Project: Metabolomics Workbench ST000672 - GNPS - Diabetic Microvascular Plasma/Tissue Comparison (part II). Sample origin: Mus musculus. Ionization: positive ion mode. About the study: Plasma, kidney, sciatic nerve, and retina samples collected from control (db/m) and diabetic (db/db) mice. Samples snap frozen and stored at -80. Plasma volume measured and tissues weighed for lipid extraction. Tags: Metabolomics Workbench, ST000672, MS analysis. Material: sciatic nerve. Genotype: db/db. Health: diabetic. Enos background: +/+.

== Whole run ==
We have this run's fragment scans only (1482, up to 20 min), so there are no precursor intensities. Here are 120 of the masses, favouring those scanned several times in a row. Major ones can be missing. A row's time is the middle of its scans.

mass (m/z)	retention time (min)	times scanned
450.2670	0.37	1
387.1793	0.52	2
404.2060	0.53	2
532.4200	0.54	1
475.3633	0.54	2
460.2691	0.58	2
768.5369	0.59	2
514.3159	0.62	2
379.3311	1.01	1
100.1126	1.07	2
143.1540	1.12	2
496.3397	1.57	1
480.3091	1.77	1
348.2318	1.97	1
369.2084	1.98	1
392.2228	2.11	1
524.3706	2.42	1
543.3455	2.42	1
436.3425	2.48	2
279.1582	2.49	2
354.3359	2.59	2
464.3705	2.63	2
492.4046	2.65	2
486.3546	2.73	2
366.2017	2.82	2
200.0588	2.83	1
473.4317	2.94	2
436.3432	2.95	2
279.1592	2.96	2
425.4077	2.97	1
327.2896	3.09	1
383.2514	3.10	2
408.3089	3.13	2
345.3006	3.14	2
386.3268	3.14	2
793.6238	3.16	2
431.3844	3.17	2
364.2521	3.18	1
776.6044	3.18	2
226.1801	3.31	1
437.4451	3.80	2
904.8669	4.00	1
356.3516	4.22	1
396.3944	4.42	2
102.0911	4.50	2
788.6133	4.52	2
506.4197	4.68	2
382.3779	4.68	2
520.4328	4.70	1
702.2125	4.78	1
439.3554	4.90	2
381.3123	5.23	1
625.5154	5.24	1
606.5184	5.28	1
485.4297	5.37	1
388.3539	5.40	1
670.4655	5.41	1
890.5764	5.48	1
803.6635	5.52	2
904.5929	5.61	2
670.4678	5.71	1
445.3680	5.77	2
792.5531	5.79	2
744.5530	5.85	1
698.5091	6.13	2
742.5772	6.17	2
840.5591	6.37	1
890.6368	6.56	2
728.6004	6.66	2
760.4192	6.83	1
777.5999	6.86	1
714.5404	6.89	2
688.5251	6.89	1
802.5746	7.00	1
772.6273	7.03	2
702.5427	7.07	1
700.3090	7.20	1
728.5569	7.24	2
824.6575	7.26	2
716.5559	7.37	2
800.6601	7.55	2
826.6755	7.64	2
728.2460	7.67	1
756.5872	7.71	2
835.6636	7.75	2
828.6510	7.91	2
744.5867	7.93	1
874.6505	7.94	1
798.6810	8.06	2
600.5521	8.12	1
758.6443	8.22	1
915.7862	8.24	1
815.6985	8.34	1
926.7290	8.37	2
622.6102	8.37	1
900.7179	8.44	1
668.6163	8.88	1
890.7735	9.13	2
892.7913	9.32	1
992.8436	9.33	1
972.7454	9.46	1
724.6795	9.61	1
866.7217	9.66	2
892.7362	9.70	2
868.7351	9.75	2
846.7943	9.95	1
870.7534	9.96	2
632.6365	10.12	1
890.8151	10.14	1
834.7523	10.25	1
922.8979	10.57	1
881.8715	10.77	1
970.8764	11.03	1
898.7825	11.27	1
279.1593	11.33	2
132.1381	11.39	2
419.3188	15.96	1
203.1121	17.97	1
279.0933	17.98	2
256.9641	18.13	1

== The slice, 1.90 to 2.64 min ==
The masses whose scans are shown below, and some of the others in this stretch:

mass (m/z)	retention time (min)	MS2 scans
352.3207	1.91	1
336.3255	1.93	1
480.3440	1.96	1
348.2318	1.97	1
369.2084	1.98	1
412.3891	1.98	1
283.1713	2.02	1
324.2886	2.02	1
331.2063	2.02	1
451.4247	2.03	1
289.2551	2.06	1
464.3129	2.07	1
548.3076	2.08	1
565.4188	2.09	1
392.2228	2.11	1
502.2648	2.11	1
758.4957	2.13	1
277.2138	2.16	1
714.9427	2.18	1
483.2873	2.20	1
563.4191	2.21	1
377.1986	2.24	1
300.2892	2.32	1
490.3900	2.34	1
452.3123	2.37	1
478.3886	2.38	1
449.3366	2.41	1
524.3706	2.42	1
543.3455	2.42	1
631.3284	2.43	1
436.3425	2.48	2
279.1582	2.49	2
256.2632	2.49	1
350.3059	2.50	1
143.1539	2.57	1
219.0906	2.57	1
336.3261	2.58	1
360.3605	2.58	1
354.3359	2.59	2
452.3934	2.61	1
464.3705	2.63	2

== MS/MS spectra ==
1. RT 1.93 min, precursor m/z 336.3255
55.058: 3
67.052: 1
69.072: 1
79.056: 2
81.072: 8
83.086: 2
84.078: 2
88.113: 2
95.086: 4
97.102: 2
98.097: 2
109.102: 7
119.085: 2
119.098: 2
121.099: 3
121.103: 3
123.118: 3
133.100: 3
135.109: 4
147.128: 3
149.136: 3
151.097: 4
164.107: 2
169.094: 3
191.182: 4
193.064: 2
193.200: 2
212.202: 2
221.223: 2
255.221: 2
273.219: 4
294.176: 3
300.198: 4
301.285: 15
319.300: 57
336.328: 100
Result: Tentative composition C22H42NO+. Confidence 0.81.
Annotated peaks: 88.113: C5H14N+; 95.086: C7H11+; 109.102: C8H13+; 123.118: C9H15+; 319.300: C22H39O+; 336.328: precursor

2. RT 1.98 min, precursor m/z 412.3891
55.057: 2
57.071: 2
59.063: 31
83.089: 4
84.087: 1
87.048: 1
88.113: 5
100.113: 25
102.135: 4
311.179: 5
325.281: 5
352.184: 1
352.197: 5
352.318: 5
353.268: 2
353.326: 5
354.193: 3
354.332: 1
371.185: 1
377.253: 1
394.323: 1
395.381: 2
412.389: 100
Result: By mass alone: 100.113 C6H14N+, 88.113 C5H14N+.

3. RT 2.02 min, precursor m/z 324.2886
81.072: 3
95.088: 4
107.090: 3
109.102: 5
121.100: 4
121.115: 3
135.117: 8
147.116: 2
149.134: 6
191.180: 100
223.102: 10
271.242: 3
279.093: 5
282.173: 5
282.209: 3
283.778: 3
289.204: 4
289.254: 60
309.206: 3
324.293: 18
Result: C20H38NO2+; most likely C20H34O2 as [M+NH4]+. No structure assigned. Confidence 0.86.
Annotated peaks: 109.102: C8H13+; 135.117: C10H15+; 191.180: C14H23+; 289.254: C20H33O+; 324.293: precursor

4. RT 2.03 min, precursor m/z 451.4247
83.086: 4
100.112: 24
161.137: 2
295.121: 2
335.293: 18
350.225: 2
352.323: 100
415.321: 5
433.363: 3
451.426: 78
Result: Formula candidates: C28H55N2O2+, score 0.81. If right, neutral C28H54N2O2, [M+H]+. If C28H55N2O2+: assigned product ions: 352.323 C22H42NO2+, 335.293 C22H39O2+, 100.112 C6H14N+, 83.086 C6H11+.

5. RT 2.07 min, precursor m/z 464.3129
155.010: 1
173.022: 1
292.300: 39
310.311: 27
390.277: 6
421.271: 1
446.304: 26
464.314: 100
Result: [M+H]+ of LPE O-18:2, C23H46NO6P. Confidence 0.95.
Annotated peaks: 292.300: C20H38N+; 310.311: C20H40NO+; 390.277: C20H41NO4P+; 446.304: C23H45NO5P+; 464.314: precursor

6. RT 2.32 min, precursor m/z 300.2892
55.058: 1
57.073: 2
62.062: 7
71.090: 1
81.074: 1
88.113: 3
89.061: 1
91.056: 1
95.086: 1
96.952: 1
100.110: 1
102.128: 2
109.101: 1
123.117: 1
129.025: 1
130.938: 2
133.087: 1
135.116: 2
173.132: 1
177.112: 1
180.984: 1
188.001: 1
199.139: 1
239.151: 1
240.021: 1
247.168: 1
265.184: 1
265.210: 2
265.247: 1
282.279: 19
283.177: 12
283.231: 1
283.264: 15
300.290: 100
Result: [M+H]+ of C18H37NO2; a weak lead is Palmitoylethanolamide, CCCCCCCCCCCCCCCC(=O)NCCO or something close to it. Confidence 0.54.
Annotated peaks: 88.113: C5H14N+; 95.086: C7H11+; 102.128: C6H16N+; 109.101: C8H13+; 135.116: C10H15+; 282.279: C18H36NO+; 283.264: C18H35O2+; 300.290: precursor

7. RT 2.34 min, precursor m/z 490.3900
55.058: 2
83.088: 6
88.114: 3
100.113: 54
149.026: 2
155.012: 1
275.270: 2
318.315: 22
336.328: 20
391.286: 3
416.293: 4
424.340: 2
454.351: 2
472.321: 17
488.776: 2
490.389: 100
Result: By mass alone: 100.113 C6H14N+. Formula candidates: C30H52NO4+, score 0.41.

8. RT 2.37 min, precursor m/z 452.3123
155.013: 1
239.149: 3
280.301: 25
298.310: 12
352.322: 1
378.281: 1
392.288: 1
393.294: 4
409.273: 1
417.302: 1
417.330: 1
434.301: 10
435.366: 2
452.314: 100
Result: A weak lead: LPE O-17:1, C22H46NO6P, [M+H]+. Confidence 0.62.
Annotated peaks: 280.301: C19H38N+; 298.310: C19H40NO+; 434.301: C22H45NO5P+; 452.314: precursor

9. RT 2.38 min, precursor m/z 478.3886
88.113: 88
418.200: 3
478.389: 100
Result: Tentative composition C29H52NO4+. Confidence 0.84. Likely class: Steroids and steroid derivatives.
Annotated peaks: 88.113: C5H14N+; 478.389: precursor

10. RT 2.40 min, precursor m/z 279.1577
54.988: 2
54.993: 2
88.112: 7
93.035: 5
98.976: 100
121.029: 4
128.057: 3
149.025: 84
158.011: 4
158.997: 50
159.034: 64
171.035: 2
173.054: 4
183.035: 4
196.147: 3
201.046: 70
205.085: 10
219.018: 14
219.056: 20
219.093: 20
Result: Tentative composition C16H23O4+. Possibly formed in the source. Some main peaks are unassigned, so the spectrum may be mixed.

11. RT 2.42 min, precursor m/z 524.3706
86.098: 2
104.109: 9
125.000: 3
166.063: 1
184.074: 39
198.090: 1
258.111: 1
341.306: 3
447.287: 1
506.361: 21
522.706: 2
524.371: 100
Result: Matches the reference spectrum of LPC 18:0: C26H54NO7P, ion [M+H]+. The spectrum gives chain length, not branching or attachment site.
Annotated peaks: 125.000: C2H6O4P+; 166.063: C5H13NO3P+; 184.074: C5H15NO4P+; 258.111: C8H21NO6P+; 341.306: C21H41O3+; 447.287: C23H44O6P+; 506.361: C26H53NO6P+; 524.371: precursor

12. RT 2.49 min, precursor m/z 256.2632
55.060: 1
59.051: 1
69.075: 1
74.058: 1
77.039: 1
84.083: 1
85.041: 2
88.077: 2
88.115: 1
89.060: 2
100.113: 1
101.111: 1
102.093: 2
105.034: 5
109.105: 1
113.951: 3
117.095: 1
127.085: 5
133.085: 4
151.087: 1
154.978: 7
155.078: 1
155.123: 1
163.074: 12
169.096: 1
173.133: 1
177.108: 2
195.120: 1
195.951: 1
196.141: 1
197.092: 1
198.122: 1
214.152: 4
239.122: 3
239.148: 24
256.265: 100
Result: Tentative composition C16H34NO+.

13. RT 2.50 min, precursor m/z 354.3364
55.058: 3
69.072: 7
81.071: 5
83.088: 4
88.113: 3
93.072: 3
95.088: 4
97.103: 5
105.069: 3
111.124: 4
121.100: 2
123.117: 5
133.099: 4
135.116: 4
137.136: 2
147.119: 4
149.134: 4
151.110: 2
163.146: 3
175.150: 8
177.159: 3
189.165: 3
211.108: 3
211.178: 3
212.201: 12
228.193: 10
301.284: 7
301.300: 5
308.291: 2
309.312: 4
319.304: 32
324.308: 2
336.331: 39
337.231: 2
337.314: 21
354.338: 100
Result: Ion formula C22H44NO2+; adduct and structure open. A better scan would help confirm this.

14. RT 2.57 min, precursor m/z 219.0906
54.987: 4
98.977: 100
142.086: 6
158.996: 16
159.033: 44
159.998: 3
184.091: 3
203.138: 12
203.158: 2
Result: Reads as metal adduct ion. Confidence 0.71.

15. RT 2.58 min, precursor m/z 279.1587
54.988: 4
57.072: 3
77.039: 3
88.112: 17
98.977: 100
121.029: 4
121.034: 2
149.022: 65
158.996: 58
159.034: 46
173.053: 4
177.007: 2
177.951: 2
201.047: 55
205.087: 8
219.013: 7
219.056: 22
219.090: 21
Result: Probably not a sample metabolite as such: calcium adduct ion, CaC10H27N2O4+. Confidence 0.73.

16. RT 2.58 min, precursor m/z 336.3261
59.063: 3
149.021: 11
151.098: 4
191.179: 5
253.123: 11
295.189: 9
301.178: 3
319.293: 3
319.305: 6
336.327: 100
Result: Tentative composition C22H42NO+. A better scan would help confirm this.

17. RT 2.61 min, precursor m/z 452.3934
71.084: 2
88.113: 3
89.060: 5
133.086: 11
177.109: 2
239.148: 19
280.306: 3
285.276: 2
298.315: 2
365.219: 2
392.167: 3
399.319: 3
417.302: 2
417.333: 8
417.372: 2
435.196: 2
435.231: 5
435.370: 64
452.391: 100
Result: Precursor loses NH3 to 435.370. By mass alone: 89.060 C4H9O2+.

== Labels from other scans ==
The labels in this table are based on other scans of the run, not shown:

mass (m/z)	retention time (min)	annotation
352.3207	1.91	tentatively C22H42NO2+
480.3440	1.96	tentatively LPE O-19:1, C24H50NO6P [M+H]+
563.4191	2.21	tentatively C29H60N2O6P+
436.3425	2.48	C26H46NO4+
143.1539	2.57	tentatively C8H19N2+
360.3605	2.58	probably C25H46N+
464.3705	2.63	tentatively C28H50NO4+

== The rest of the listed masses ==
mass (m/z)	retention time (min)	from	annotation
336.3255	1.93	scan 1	tentatively C22H42NO+
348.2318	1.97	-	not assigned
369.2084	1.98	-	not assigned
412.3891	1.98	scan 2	not assigned
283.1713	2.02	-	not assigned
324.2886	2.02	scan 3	probably C20H34O2 [M+NH4]+
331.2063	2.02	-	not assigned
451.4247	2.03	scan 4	not assigned
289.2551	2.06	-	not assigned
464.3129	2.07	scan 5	LPE O-18:2, C23H46NO6P [M+H]+
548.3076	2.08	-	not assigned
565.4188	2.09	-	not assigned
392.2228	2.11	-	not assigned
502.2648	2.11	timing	probably [M+K]+ of the molecule that gives 464.3129 (LPE O-18:2)
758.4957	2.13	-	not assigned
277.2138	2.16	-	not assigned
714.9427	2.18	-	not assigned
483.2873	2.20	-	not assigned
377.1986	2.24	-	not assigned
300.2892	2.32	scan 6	tentatively Palmitoylethanolamide or an isomer, C18H37NO2 [M+H]+
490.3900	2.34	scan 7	not assigned
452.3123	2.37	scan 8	tentatively LPE O-17:1, C22H46NO6P [M+H]+
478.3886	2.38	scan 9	tentatively C29H52NO4+
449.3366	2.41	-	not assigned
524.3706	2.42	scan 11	putatively LPC 18:0, C26H54NO7P [M+H]+
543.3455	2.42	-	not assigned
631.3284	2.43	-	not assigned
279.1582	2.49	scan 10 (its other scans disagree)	tentatively C16H23O4+ (the spectrum may be mixed)
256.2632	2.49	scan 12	tentatively C16H34NO+
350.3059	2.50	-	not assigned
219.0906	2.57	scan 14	probably a metal adduct ion
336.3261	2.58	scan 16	tentatively C22H42NO+
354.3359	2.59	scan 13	probably C22H44NO2+
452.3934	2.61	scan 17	not assigned

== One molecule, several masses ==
- At 2.07 min, 2 masses probably come from one molecule, LPE O-18:2 (C23H46NO6P): 464.3129 [M+H]+ and 502.2648 [M+K]+.